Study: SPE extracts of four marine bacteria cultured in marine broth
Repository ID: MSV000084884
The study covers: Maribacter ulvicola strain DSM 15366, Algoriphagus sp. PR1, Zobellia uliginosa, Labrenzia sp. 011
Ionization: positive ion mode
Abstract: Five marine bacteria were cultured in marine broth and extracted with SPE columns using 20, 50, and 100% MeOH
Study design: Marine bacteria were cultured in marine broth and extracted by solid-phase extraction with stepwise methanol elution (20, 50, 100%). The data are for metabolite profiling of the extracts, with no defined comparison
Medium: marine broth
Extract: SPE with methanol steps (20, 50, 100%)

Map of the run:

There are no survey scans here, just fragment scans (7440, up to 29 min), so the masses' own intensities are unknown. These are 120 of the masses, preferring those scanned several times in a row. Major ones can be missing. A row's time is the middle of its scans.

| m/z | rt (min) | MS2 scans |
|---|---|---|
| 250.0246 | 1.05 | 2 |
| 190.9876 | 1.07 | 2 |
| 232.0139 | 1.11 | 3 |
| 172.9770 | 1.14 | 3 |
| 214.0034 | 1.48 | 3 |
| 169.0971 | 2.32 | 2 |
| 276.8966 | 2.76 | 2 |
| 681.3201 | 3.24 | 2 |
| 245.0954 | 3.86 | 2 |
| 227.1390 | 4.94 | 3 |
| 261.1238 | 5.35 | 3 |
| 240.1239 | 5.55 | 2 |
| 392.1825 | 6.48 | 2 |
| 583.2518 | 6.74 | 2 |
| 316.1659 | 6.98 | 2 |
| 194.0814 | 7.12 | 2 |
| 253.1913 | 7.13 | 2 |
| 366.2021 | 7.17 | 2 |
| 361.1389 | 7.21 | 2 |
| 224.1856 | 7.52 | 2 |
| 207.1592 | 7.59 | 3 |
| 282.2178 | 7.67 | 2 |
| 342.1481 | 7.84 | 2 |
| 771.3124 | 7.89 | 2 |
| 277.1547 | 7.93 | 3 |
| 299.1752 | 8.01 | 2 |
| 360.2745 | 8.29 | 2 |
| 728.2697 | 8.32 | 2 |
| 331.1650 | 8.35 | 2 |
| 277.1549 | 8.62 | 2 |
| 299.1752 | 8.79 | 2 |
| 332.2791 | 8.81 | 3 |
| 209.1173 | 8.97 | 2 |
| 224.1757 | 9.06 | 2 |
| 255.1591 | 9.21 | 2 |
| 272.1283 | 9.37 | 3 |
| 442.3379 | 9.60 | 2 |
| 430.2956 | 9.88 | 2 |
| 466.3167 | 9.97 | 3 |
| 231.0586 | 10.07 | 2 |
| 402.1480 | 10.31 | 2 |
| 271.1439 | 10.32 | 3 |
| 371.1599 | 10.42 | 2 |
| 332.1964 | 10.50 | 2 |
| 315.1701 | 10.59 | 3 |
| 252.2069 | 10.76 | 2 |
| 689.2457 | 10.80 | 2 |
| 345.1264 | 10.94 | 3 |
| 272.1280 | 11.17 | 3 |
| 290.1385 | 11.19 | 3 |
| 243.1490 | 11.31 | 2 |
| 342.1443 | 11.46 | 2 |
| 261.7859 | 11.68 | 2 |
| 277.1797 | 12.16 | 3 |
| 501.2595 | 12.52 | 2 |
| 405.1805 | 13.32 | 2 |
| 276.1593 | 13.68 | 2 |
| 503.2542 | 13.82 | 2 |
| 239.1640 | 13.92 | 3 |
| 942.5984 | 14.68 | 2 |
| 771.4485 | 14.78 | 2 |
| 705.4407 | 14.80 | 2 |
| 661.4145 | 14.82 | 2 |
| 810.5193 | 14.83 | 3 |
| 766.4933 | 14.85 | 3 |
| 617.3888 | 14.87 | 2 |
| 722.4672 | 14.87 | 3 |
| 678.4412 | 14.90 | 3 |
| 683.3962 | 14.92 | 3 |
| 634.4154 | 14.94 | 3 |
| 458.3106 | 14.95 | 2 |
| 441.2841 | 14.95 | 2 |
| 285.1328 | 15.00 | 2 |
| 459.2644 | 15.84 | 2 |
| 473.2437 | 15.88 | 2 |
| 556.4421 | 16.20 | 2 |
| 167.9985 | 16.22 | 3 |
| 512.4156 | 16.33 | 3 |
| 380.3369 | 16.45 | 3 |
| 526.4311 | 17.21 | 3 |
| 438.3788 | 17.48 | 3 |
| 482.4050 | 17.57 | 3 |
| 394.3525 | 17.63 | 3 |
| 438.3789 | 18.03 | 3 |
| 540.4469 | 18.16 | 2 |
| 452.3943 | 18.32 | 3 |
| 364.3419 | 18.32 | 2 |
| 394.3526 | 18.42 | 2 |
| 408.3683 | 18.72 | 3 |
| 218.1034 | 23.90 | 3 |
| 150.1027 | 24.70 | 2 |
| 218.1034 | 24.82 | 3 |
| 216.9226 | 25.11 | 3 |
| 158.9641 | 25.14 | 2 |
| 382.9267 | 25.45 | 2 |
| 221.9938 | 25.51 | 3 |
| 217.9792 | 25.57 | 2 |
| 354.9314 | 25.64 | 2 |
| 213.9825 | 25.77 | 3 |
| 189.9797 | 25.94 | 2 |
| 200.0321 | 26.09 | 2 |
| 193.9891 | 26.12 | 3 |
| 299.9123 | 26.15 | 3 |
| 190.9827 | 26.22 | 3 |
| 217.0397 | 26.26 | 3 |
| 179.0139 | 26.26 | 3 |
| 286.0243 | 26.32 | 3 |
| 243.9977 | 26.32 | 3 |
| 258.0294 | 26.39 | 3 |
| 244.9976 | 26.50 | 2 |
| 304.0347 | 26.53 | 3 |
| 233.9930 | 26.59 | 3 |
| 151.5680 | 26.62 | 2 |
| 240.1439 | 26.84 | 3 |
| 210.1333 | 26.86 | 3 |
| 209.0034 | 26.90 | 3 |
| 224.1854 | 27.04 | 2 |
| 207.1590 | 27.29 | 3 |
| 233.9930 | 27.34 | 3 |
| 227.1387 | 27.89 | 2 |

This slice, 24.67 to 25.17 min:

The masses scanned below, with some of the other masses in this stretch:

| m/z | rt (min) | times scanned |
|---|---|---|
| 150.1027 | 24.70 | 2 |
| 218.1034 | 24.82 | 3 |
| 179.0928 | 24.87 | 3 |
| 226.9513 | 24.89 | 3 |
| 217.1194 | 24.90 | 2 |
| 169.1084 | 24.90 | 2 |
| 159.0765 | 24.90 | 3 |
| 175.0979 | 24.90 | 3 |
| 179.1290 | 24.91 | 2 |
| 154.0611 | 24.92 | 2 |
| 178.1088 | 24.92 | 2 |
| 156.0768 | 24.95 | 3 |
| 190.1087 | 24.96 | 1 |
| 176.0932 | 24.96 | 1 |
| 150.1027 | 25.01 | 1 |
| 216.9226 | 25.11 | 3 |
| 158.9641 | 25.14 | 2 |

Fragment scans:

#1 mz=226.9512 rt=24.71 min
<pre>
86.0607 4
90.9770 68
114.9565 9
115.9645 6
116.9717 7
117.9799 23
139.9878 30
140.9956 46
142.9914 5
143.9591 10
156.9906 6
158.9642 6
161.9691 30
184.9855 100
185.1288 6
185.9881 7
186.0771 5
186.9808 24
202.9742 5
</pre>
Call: Reads as salt cluster ion.

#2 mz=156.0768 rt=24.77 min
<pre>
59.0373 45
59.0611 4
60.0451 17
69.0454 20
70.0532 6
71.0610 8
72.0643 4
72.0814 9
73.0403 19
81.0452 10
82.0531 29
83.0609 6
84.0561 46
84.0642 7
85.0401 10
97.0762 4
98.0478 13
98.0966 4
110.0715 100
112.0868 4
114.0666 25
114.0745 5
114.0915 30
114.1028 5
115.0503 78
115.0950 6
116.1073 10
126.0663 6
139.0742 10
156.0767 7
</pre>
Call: Ion formula C6H10N3O2+; adduct and structure open.
Fragment ions:
59.0611 C2H7N2+ (loss of C4H3NO2)
60.0451 C2H6NO+ (loss of C4H4N2O)
69.0454 C3H5N2+ (loss of C3H5NO2)
71.0610 C3H7N2+ (loss of C3H3NO2)
72.0814 C4H10N+ (loss of C2N2O2)
73.0403 C2H5N2O+ (loss of C4H5NO)
81.0452 C4H5N2+ (loss of C2H5NO2)
83.0609 C4H7N2+ (loss of C2H3NO2)
84.0561 C3H6N3+ (loss of C3H4O2)
85.0401 C3H5N2O+ (loss of C3H5NO)
97.0762 C5H9N2+ (loss of CHNO2)
110.0715 C5H8N3+ (loss of CH2O2)
114.0666 C4H8N3O+ (loss of C2H2O)
115.0503 C4H7N2O2+ (loss of C2H3N)
126.0663 C5H8N3O+ (loss of CH2O)
139.0742 C6H9N3O+•
156.0767 C6H10N3O2+ precursor

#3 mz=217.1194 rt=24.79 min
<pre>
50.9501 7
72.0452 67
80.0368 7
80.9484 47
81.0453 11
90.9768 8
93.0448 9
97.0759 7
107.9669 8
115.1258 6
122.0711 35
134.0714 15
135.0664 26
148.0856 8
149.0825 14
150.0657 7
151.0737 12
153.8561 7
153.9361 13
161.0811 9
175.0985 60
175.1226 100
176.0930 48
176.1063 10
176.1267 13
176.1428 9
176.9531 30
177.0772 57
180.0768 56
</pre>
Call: Best ion formula, uncertain: C10H13N6+. The call may need more than this one scan.

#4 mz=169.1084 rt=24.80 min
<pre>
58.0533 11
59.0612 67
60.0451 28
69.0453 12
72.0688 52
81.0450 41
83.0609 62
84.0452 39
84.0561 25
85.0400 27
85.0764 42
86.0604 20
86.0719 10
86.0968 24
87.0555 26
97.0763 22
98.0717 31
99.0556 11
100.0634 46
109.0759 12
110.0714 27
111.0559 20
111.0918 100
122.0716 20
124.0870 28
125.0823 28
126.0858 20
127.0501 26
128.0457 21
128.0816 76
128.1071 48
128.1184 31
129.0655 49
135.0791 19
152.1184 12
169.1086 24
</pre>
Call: Best ion formula, uncertain: C7H13N4O+. The call may need more than this one scan.
Fragment ions:
59.0612 C2H7N2+ (loss of C5H6N2O)
60.0451 C2H6NO+ (loss of C5H7N3)
69.0453 C3H5N2+ (loss of C4H8N2O)
81.0450 C4H5N2+ (loss of C3H8N2O)
83.0609 C4H7N2+ (loss of C3H6N2O)
84.0452 C4H6NO+ (loss of C3H7N3)
84.0561 C3H6N3+ (loss of C4H7NO)
85.0400 C3H5N2O+ (loss of C4H8N2)
85.0764 C4H9N2+ (loss of C3H4N2O)
86.0604 C4H8NO+ (loss of C3H5N3)
86.0719 C3H8N3+ (loss of C4H5NO)
86.0968 C5H12N+ (loss of C2HN3O)
87.0555 C3H7N2O+ (loss of C4H6N2)
97.0763 C5H9N2+ (loss of C2H4N2O)
98.0717 C4H8N3+ (loss of C3H5NO)
99.0556 C4H7N2O+ (loss of C3H6N2)
109.0759 C6H9N2+ (loss of CH4N2O)
110.0714 C5H8N3+ (loss of C2H5NO)
111.0559 C5H7N2O+ (loss of C2H6N2)
111.0918 C6H11N2+ (loss of CH2N2O)
122.0716 C6H8N3+ (loss of CH5NO)
124.0870 C6H10N3+ (loss of CH3NO)
125.0823 C5H9N4+ (loss of C2H4O)
128.0816 C5H10N3O+ (loss of C2H3N)
135.0791 C7H9N3+•
169.1086 C7H13N4O+ precursor

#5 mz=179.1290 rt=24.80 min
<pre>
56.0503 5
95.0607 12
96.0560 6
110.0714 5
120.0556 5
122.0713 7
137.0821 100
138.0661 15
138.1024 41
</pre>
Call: Ion formula C9H15N4+; adduct and structure open.
Fragment ions:
56.0503 C3H6N+ (loss of C6H9N3)
95.0607 C5H7N2+ (loss of C4H8N2)
96.0560 C4H6N3+ (loss of C5H9N)
110.0714 C5H8N3+ (loss of C4H7N)
120.0556 C6H6N3+ (loss of C3H9N)
122.0713 C6H8N3+ (loss of C3H7N)
137.0821 C6H9N4+ (loss of C3H6)
138.1024 C7H12N3+ (loss of C2H3N)

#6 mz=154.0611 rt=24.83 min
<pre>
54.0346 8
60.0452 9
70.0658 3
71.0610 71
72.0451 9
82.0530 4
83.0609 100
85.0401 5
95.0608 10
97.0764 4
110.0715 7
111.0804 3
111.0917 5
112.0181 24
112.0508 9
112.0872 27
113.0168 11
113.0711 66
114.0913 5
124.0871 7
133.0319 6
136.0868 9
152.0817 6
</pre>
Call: Ion formula C6H8N3O2+; adduct and structure open.
Fragment ions:
54.0346 C3H4N+ (loss of C3H4N2O2)
60.0452 C2H6NO+ (loss of C4H2N2O)
71.0610 C3H7N2+ (loss of C3HNO2)
72.0451 C3H6NO+ (loss of C3H2N2O)
83.0609 C4H7N2+ (loss of C2HNO2)
85.0401 C3H5N2O+ (loss of C3H3NO)
95.0608 C5H7N2+ (loss of CHNO2)
110.0715 C5H8N3+ (loss of CO2)
112.0508 C4H6N3O+ (loss of C2H2O)

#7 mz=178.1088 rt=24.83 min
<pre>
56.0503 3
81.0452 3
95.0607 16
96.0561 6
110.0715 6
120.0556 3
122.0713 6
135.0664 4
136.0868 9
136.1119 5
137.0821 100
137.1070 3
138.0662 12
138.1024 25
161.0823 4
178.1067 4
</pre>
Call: Ion formula C8H12N5+; adduct and structure open.
Fragment ions:
95.0607 C5H7N2+ (loss of C3H5N3)
96.0561 C4H6N3+ (loss of C4H6N2)
110.0715 C5H8N3+ (loss of C3H4N2)
122.0713 C6H8N3+ (loss of C2H4N2)
136.0868 C7H10N3+ (loss of CH2N2)
137.0821 C6H9N4+ (loss of C2H3N)
138.1024 C7H12N3+ (loss of CN2)
161.0823 C8H9N4+ (loss of NH3)
178.1067 C8H12N5+ precursor

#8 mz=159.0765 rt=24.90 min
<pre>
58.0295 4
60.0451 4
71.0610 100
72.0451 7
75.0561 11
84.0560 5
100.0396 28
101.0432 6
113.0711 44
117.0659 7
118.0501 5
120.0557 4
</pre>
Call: Ion C6H11N2O3+, likely [M+H]+ of C6H10N2O3; structure open.
Fragment ions:
58.0295 C2H4NO+ (loss of C4H7NO2)
60.0451 C2H6NO+ (loss of C4H5NO2)
71.0610 C3H7N2+ (loss of C3H4O3)
72.0451 C3H6NO+ (loss of C3H5NO2)
75.0561 C2H7N2O+ (loss of C4H4O2)
100.0396 C4H6NO2+ (loss of C2H5NO)
113.0711 C5H9N2O+ (loss of CH2O2)
117.0659 C4H9N2O2+ (loss of C2H2O)
118.0501 C4H8NO3+ (loss of C2H3N)

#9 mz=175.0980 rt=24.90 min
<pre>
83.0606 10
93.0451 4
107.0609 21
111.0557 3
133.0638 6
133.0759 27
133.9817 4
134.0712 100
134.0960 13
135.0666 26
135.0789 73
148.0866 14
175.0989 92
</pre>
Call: Ion formula C9H11N4+; adduct and structure open.
Fragment ions:
83.0606 C4H7N2+ (loss of C5H4N2)
93.0451 C5H5N2+ (loss of C4H6N2)
107.0609 C6H7N2+ (loss of C3H4N2)
133.0759 C8H9N2+ (loss of CH2N2)
134.0712 C7H8N3+ (loss of C2H3N)
135.0666 C6H7N4+ (loss of C3H4)
135.0789 C7H9N3+•
148.0866 C8H10N3+ (loss of HCN)
175.0989 C9H11N4+ precursor

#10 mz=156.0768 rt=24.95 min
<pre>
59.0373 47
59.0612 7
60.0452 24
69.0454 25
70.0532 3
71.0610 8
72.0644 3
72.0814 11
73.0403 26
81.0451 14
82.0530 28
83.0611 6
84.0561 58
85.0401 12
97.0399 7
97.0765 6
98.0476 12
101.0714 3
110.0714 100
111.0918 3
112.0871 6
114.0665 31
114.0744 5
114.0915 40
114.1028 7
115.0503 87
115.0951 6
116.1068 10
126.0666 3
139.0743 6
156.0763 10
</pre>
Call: Ion formula C6H10N3O2+; adduct and structure open.
Fragment ions:
59.0612 C2H7N2+ (loss of C4H3NO2)
60.0452 C2H6NO+ (loss of C4H4N2O)
69.0454 C3H5N2+ (loss of C3H5NO2)
71.0610 C3H7N2+ (loss of C3H3NO2)
72.0814 C4H10N+ (loss of C2N2O2)
73.0403 C2H5N2O+ (loss of C4H5NO)
81.0451 C4H5N2+ (loss of C2H5NO2)
83.0611 C4H7N2+ (loss of C2H3NO2)
84.0561 C3H6N3+ (loss of C3H4O2)
85.0401 C3H5N2O+ (loss of C3H5NO)
97.0399 C4H5N2O+ (loss of C2H5NO)
97.0765 C5H9N2+ (loss of CHNO2)
110.0714 C5H8N3+ (loss of CH2O2)
112.0871 C5H10N3+ (loss of CO2)
114.0665 C4H8N3O+ (loss of C2H2O)
115.0503 C4H7N2O2+ (loss of C2H3N)
156.0763 C6H10N3O2+ precursor

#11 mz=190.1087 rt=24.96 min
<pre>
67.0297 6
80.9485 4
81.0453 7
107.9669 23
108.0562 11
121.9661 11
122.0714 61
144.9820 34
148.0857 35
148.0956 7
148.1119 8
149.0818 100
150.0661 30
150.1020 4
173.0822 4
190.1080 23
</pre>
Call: Ion formula C9H12N5+; adduct and structure open.
Fragment ions:
67.0297 C3H3N2+ (loss of C6H9N3)
81.0453 C4H5N2+ (loss of C5H7N3)
108.0562 C5H6N3+ (loss of C4H6N2)
122.0714 C6H8N3+ (loss of C3H4N2)
149.0818 C7H9N4+ (loss of C2H3N)
190.1080 C9H12N5+ precursor

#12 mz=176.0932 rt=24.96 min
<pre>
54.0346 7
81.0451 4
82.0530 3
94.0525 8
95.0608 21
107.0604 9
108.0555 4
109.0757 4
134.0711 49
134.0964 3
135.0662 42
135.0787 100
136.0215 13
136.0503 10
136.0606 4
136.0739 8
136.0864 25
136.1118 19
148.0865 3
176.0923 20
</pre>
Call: Ion formula C8H10N5+; adduct and structure open.
Fragment ions:
54.0346 C3H4N+ (loss of C5H6N4)
81.0451 C4H5N2+ (loss of C4H5N3)
95.0608 C5H7N2+ (loss of C3H3N3)
107.0604 C6H7N2+ (loss of C2H3N3)
134.0711 C7H8N3+ (loss of CH2N2)
135.0662 C6H7N4+ (loss of C2H3N)
135.0787 C7H9N3+•
136.0864 C7H10N3+ (loss of CN2)
176.0923 C8H10N5+ precursor

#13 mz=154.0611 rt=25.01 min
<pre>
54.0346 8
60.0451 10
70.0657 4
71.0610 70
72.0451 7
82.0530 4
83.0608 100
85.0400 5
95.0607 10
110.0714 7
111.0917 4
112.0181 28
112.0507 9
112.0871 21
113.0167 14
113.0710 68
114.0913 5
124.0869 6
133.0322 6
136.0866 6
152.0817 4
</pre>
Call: Ion formula C6H8N3O2+; adduct and structure open.
Fragment ions:
54.0346 C3H4N+ (loss of C3H4N2O2)
60.0451 C2H6NO+ (loss of C4H2N2O)
70.0657 C4H8N+ (loss of C2N2O2)
71.0610 C3H7N2+ (loss of C3HNO2)
72.0451 C3H6NO+ (loss of C3H2N2O)
83.0608 C4H7N2+ (loss of C2HNO2)
85.0400 C3H5N2O+ (loss of C3H3NO)
95.0607 C5H7N2+ (loss of CHNO2)
110.0714 C5H8N3+ (loss of CO2)
112.0507 C4H6N3O+ (loss of C2H2O)

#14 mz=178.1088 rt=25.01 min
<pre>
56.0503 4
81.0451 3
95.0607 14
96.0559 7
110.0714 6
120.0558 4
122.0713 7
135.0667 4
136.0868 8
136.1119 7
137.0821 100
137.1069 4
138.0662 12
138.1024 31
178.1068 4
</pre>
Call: Ion formula C8H12N5+; adduct and structure open.
Fragment ions:
95.0607 C5H7N2+ (loss of C3H5N3)
96.0559 C4H6N3+ (loss of C4H6N2)
110.0714 C5H8N3+ (loss of C3H4N2)
120.0558 C6H6N3+ (loss of C2H6N2)
122.0713 C6H8N3+ (loss of C2H4N2)
136.0868 C7H10N3+ (loss of CH2N2)
137.0821 C6H9N4+ (loss of C2H3N)
138.1024 C7H12N3+ (loss of CN2)
178.1068 C8H12N5+ precursor

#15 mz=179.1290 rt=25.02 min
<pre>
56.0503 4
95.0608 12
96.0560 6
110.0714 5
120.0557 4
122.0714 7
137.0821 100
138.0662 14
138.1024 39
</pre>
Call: Ion formula C9H15N4+; adduct and structure open.
Fragment ions:
56.0503 C3H6N+ (loss of C6H9N3)
95.0608 C5H7N2+ (loss of C4H8N2)
96.0560 C4H6N3+ (loss of C5H9N)
110.0714 C5H8N3+ (loss of C4H7N)
120.0557 C6H6N3+ (loss of C3H9N)
122.0714 C6H8N3+ (loss of C3H7N)
137.0821 C6H9N4+ (loss of C3H6)
138.1024 C7H12N3+ (loss of C2H3N)

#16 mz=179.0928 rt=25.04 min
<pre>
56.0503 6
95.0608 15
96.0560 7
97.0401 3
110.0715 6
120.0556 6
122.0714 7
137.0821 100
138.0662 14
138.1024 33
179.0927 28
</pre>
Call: Ion formula C8H11N4O+; adduct and structure open.
Fragment ions:
56.0503 C3H6N+ (loss of C5H5N3O)
95.0608 C5H7N2+ (loss of C3H4N2O)
96.0560 C4H6N3+ (loss of C4H5NO)
110.0715 C5H8N3+ (loss of C3H3NO)
120.0556 C6H6N3+ (loss of C2H5NO)
122.0714 C6H8N3+ (loss of C2H3NO)
137.0821 C6H9N4+ (loss of C2H2O)
138.0662 C6H8N3O+ (loss of C2H3N)
179.0927 C8H11N4O+ precursor

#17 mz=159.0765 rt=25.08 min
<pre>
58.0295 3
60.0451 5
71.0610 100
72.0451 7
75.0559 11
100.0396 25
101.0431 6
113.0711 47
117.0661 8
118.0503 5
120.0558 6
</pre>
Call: Ion C6H11N2O3+, likely [M+H]+ of C6H10N2O3; structure open. Class: Carboxylic acids and derivatives.
Fragment ions:
60.0451 C2H6NO+ (loss of C4H5NO2)
71.0610 C3H7N2+ (loss of C3H4O3)
72.0451 C3H6NO+ (loss of C3H5NO2)
75.0559 C2H7N2O+ (loss of C4H4O2)
100.0396 C4H6NO2+ (loss of C2H5NO)
113.0711 C5H9N2O+ (loss of CH2O2)
117.0661 C4H9N2O2+ (loss of C2H2O)
118.0503 C4H8NO3+ (loss of C2H3N)

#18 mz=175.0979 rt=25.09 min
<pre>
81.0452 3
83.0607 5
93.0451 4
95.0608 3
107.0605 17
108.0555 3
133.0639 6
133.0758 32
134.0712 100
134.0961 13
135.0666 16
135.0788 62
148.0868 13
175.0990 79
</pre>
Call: Ion formula C9H11N4+; adduct and structure open.
Fragment ions:
83.0607 C4H7N2+ (loss of C5H4N2)
107.0605 C6H7N2+ (loss of C3H4N2)
133.0758 C8H9N2+ (loss of CH2N2)
134.0712 C7H8N3+ (loss of C2H3N)
135.0666 C6H7N4+ (loss of C3H4)
135.0788 C7H9N3+•
148.0868 C8H10N3+ (loss of HCN)
175.0990 C9H11N4+ precursor

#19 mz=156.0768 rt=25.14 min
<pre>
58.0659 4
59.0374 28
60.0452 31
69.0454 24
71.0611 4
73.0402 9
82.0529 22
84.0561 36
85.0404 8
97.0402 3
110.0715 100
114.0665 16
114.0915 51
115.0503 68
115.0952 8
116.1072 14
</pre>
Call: Ion formula C6H10N3O2+; adduct and structure open.
Fragment ions:
58.0659 C3H8N+ (loss of C3H2N2O2)
60.0452 C2H6NO+ (loss of C4H4N2O)
69.0454 C3H5N2+ (loss of C3H5NO2)
73.0402 C2H5N2O+ (loss of C4H5NO)
84.0561 C3H6N3+ (loss of C3H4O2)
85.0404 C3H5N2O+ (loss of C3H5NO)
110.0715 C5H8N3+ (loss of CH2O2)
114.0665 C4H8N3O+ (loss of C2H2O)
115.0503 C4H7N2O2+ (loss of C2H3N)

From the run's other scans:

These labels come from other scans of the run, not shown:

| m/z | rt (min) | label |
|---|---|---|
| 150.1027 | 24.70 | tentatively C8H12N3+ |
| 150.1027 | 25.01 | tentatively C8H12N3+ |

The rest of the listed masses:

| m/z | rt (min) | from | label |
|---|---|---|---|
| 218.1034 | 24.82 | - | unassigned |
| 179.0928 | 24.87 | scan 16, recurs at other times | C8H11N4O+ (perhaps background, or a peak's tail) |
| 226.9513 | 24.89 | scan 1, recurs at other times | probably a salt cluster ion (perhaps background, or a peak's tail) |
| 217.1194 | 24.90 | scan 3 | tentatively C10H13N6+ |
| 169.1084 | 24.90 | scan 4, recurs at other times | tentatively C7H13N4O+ (perhaps background, or a peak's tail) |
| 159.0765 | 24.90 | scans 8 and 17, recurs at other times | probably C6H10N2O3 [M+H]+ (perhaps background, or a peak's tail) |
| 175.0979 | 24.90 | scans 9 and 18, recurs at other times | C9H11N4+ (perhaps background, or a peak's tail) |
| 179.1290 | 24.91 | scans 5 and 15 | C9H15N4+ |
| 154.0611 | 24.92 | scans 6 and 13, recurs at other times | C6H8N3O2+ (perhaps background, or a peak's tail) |
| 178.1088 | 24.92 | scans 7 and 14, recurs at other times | C8H12N5+ (perhaps background, or a peak's tail) |
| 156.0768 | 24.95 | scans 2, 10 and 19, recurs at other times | C6H10N3O2+ (perhaps background, or a peak's tail) |
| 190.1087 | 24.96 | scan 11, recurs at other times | C9H12N5+ (perhaps background, or a peak's tail) |
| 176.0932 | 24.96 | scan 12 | C8H10N5+ |
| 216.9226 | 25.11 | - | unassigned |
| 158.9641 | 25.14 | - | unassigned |